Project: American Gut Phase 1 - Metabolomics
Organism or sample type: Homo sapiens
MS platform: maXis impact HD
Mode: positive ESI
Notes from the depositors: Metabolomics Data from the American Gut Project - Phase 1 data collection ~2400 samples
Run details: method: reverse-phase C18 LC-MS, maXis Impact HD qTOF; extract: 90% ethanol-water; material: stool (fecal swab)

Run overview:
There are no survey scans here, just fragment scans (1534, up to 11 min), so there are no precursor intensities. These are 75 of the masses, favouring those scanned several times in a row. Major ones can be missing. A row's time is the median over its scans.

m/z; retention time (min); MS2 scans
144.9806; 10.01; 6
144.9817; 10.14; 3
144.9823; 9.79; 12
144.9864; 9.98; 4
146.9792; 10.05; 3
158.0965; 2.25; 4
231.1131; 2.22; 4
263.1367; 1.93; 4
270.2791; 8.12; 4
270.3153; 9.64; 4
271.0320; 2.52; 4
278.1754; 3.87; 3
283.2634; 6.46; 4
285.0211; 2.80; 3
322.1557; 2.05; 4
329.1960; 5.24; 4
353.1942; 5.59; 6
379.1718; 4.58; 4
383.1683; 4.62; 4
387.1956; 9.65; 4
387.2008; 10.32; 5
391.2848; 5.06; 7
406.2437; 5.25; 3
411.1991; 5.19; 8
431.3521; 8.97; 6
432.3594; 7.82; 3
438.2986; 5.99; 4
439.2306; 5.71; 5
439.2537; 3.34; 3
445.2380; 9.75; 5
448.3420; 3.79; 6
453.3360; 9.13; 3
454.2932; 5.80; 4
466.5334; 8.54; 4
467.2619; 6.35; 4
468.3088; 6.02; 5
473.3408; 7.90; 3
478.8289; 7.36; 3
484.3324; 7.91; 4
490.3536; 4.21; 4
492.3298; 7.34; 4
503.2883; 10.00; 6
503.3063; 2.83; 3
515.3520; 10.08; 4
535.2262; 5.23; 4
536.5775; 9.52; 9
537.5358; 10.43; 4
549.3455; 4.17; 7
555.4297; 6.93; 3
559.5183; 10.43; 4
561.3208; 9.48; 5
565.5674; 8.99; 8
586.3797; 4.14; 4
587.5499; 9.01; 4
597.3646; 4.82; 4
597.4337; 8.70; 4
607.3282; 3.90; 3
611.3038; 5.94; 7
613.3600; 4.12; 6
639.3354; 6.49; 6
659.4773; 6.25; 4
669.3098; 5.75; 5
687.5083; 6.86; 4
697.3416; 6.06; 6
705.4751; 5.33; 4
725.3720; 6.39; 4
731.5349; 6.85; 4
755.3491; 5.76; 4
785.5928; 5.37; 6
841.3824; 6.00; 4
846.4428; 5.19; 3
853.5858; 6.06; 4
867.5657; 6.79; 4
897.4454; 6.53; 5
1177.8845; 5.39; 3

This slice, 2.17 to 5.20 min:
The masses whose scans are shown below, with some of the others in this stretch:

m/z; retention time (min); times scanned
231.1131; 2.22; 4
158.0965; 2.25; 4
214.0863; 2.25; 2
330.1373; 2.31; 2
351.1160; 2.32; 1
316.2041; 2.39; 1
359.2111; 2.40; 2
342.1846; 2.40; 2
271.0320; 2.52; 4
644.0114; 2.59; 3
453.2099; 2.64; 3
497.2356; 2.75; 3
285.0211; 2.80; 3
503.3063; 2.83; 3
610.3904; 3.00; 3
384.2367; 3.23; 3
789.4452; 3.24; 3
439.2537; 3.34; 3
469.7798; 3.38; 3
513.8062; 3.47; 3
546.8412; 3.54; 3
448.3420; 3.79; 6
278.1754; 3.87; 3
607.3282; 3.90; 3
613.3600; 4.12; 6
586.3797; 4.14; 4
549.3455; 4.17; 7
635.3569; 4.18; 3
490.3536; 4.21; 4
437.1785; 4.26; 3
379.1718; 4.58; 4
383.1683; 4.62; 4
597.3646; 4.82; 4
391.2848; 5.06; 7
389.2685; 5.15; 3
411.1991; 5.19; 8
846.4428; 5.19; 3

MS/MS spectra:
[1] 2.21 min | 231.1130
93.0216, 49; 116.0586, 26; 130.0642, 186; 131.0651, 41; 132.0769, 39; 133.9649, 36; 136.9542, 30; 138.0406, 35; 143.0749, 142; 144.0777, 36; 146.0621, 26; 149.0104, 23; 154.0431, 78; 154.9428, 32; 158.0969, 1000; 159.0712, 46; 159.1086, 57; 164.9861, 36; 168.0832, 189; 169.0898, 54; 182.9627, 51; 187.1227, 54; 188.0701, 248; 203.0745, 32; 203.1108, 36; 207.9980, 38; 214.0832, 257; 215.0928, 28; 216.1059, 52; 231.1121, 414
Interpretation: Likely Tetrahydroharman-3-carboxylic acid, CC1NC(C(=O)O)Cc2c1[nH]c1ccccc21 (C13H14N2O2, [M+H]+). Estimated probability 0.77. Likely class: Harmala alkaloids. A better scan would help confirm this.
Fragment ions: 130.0642 = C9H8N+ indolylmethyl (quinolinium); 158.0969 = C11H12N+ (loss of C2H3NO2); 187.1227 = C12H15N2+ (loss of CO2); 188.0701 = C11H10NO2+ (loss of C2H5N); 231.1121 = C13H15N2O2+ (precursor)
Ranked candidates for C13H14N2O2 [M+H]+: Tetrahydroharman-3-carboxylic acid, CC1NC(C(=O)O)Cc2c1[nH]c1ccccc21 0.77; other 0.23

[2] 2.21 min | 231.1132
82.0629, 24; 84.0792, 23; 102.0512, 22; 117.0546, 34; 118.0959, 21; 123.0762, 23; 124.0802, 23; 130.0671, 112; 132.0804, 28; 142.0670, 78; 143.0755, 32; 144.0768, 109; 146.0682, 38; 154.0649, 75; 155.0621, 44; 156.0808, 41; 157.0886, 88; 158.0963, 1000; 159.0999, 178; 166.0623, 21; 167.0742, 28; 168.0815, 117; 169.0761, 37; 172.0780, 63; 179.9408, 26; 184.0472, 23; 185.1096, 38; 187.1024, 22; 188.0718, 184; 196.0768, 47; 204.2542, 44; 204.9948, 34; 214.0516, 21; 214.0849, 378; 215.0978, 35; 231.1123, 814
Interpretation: Likely Tetrahydroharman-3-carboxylic acid, CC1NC(C(=O)O)Cc2c1[nH]c1ccccc21 (C13H14N2O2, [M+H]+). Estimated probability 0.80. Likely class: Harmala alkaloids. A better scan would help confirm this.
Fragment ions: 154.0649 = C11H8N+ (loss of C2H7NO2); 156.0808 = C11H10N+ (loss of C2H5NO2); 158.0963 = C11H12N+ (loss of C2H3NO2); 168.0815 = C12H10N+ (loss of CH5NO2); 214.0849 = C13H12NO2+ (loss of NH3); 231.1123 = C13H15N2O2+ (precursor)
Ranked candidates for C13H14N2O2 [M+H]+: Tetrahydroharman-3-carboxylic acid, CC1NC(C(=O)O)Cc2c1[nH]c1ccccc21 0.80; other 0.20

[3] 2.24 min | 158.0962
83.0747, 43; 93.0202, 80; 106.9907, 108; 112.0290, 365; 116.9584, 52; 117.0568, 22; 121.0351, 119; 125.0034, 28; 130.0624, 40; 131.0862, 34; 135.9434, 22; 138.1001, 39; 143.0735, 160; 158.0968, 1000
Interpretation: Ion formula probably C11H12N+. Possibly formed in the source.

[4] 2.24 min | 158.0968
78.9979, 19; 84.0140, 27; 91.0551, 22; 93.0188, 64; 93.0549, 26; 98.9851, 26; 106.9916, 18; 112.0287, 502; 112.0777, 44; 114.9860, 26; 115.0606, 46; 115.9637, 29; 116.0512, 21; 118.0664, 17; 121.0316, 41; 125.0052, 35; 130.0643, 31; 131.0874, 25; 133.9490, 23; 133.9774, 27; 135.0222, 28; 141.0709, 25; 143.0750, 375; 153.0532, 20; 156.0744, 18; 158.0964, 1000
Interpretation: Ion formula probably C11H12N+. Possibly formed in the source.

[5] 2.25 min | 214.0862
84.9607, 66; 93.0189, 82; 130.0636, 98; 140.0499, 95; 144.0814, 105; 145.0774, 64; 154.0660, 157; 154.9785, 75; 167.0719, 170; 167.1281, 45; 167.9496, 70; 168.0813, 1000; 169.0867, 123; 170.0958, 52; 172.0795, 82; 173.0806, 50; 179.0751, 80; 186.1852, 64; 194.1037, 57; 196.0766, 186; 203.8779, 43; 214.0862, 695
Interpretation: Elutes with scan 1, and together they fit one molecule, C13H14N2O2, as [M+H]+ there and [M+H-NH3]+ here. That would make the ion C13H12NO2+.
Fragment ions: 140.0499 = C10H6N+ (loss of C3H6O2); 144.0814 = C10H10N+ (loss of C3H2O2); 167.0719 = C12H9N+•; 168.0813 = C12H10N+ (loss of CH2O2); 170.0958 = C12H12N+ (loss of CO2); 214.0862 = C13H12NO2+ (precursor)

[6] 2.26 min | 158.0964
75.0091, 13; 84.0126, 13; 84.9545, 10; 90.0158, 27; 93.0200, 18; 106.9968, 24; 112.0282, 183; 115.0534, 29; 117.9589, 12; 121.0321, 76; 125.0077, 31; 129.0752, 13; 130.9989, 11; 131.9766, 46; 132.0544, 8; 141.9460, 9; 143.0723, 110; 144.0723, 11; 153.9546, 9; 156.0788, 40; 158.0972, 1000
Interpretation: Ion formula probably C11H12N+. Possibly formed in the source.

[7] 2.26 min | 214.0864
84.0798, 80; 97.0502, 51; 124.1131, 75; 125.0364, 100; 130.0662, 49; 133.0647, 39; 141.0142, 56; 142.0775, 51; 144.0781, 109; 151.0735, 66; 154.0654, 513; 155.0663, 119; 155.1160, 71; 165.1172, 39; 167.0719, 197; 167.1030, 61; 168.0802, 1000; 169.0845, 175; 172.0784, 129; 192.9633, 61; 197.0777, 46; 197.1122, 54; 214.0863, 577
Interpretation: Comes out with scan 1, and the two masses fit one molecule, C13H14N2O2, as [M+H]+ there and [M+H-NH3]+ here. That would make the ion C13H12NO2+.
Fragment ions: 154.0654 = C11H8N+ (loss of C2H4O2); 167.0719 = C12H9N+•; 168.0802 = C12H10N+ (loss of CH2O2); 214.0863 = C13H12NO2+ (precursor)

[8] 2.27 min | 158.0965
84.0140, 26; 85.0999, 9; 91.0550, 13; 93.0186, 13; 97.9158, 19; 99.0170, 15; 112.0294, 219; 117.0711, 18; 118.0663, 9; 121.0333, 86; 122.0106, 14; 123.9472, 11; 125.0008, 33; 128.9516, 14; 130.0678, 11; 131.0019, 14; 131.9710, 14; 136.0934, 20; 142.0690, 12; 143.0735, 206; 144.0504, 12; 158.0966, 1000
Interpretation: Ion formula probably C11H12N+. Possibly formed in the source.

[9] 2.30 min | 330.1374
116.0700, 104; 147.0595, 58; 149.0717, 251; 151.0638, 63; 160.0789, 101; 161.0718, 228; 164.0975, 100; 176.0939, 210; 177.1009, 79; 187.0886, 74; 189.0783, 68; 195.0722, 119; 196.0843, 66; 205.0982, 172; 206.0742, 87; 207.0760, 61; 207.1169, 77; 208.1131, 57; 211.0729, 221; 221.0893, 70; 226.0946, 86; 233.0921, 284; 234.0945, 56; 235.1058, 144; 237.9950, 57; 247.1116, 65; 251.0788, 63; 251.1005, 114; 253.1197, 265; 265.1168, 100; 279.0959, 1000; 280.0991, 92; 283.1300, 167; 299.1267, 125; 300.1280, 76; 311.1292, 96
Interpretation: Reads as calcium adduct ion (CaC9H28N3O5S+). Estimated probability 0.58.

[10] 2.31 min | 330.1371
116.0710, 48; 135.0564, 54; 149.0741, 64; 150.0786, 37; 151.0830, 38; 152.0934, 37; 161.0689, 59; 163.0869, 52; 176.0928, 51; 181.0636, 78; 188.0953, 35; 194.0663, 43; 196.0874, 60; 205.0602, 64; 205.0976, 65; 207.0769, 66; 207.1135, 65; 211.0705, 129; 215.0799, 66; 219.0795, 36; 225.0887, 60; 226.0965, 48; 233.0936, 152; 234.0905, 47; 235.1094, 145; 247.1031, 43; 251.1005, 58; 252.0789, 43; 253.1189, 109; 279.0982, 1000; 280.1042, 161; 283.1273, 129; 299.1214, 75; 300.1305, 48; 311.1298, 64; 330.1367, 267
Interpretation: Reads as calcium adduct ion (CaC9H28N3O5S+). Estimated probability 0.58.

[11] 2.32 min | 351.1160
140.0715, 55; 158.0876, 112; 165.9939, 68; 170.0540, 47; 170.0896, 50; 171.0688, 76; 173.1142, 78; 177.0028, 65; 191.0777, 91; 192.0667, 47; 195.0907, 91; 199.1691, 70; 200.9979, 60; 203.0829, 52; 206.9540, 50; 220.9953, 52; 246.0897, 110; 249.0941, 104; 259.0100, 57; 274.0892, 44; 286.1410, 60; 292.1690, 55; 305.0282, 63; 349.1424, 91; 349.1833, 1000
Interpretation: Ion formula probably C14H20N2NaO7+. Another ion of the same compound would help confirm this. Some main peaks are unassigned, so the spectrum may be mixed.

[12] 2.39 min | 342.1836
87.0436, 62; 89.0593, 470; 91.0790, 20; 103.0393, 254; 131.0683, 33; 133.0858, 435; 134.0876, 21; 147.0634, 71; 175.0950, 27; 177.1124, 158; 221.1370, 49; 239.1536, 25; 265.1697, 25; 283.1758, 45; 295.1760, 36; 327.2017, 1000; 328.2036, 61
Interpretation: Reads as magnesium adduct ion (MgC18H28N3S+). Estimated probability 0.64.

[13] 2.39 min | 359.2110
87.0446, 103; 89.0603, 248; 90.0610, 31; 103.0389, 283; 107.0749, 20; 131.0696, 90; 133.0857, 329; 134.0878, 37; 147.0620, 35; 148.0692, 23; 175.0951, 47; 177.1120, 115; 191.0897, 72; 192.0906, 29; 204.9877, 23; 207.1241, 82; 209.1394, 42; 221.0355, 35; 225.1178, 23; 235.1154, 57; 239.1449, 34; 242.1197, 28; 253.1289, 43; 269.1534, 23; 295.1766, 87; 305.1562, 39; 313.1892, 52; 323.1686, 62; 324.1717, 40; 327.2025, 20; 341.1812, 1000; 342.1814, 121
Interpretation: Reads as magnesium adduct ion (MgC17H35O4S+). Estimated probability 0.81.

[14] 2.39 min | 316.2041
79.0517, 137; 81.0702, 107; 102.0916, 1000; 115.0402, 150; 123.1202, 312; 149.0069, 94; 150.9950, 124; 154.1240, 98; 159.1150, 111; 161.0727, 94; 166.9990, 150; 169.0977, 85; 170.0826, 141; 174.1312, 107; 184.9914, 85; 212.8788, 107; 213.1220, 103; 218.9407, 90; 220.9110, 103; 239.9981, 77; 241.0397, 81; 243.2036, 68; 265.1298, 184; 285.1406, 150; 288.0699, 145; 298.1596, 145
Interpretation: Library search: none. Formula: undetermined. Low-mass fragments fit 102.0916 C5H12NO+, 81.0702 C6H9+.

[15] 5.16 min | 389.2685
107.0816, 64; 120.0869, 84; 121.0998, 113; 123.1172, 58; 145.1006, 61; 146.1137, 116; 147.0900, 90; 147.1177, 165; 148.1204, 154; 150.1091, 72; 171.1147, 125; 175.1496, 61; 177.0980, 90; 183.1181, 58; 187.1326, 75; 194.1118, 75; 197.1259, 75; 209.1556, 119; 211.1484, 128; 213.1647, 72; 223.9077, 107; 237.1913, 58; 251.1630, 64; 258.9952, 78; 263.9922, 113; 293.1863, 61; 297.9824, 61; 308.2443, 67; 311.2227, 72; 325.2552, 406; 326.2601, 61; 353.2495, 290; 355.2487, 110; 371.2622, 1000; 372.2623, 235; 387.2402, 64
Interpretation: Ion formula probably C24H37O4+.

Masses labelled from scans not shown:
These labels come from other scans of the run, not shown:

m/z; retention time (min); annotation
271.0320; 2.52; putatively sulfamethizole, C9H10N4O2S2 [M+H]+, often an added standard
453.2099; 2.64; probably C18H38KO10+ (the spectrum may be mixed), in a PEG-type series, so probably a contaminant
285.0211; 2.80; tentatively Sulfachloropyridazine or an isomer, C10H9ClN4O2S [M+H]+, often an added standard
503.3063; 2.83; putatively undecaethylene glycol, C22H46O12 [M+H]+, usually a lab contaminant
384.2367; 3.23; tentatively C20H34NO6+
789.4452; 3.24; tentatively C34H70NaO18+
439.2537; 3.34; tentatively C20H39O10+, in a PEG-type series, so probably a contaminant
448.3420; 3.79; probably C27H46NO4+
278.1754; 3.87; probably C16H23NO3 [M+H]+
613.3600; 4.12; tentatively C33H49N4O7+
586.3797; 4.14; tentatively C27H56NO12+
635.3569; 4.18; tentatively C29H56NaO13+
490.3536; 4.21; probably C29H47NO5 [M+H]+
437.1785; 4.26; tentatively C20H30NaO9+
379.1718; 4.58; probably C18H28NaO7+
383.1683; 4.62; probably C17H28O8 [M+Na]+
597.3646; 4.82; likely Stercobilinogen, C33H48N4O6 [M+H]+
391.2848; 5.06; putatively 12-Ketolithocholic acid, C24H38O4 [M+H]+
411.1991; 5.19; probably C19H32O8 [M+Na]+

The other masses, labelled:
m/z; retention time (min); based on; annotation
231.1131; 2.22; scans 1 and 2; likely Tetrahydroharman-3-carboxylic acid, C13H14N2O2 [M+H]+
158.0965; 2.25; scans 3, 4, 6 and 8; tentatively C11H12N+
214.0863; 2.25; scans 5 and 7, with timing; probably [M+H-NH3]+ of the molecule that gives 231.1131 (likely Tetrahydroharman-3-carboxylic acid)
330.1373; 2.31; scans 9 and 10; probably a calcium adduct ion
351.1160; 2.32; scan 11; tentatively C14H20N2NaO7+ (the spectrum may be mixed)
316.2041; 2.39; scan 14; unknown
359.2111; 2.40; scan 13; probably a magnesium adduct ion, in a PEG-type series, so probably a contaminant
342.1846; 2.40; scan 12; probably a magnesium adduct ion
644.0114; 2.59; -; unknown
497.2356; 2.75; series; probably an ethoxylated polymer, in a series 44.026 Da apart in neutral mass
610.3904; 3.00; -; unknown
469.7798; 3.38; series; probably an ethoxylated polymer, in a series 44.026 Da apart in neutral mass
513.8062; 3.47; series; probably an ethoxylated polymer, in a series 44.026 Da apart in neutral mass
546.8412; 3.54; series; probably an ethoxylated polymer, in a series 44.026 Da apart in neutral mass
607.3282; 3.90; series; probably an ethoxylated polymer, in a series 44.026 Da apart in neutral mass
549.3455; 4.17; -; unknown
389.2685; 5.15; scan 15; tentatively C24H37O4+
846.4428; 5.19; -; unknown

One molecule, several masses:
- At 2.22 min, 2 masses probably come from one molecule, likely Tetrahydroharman-3-carboxylic acid (C13H14N2O2): 231.1131 [M+H]+ and 214.0863 [M+H-NH3]+.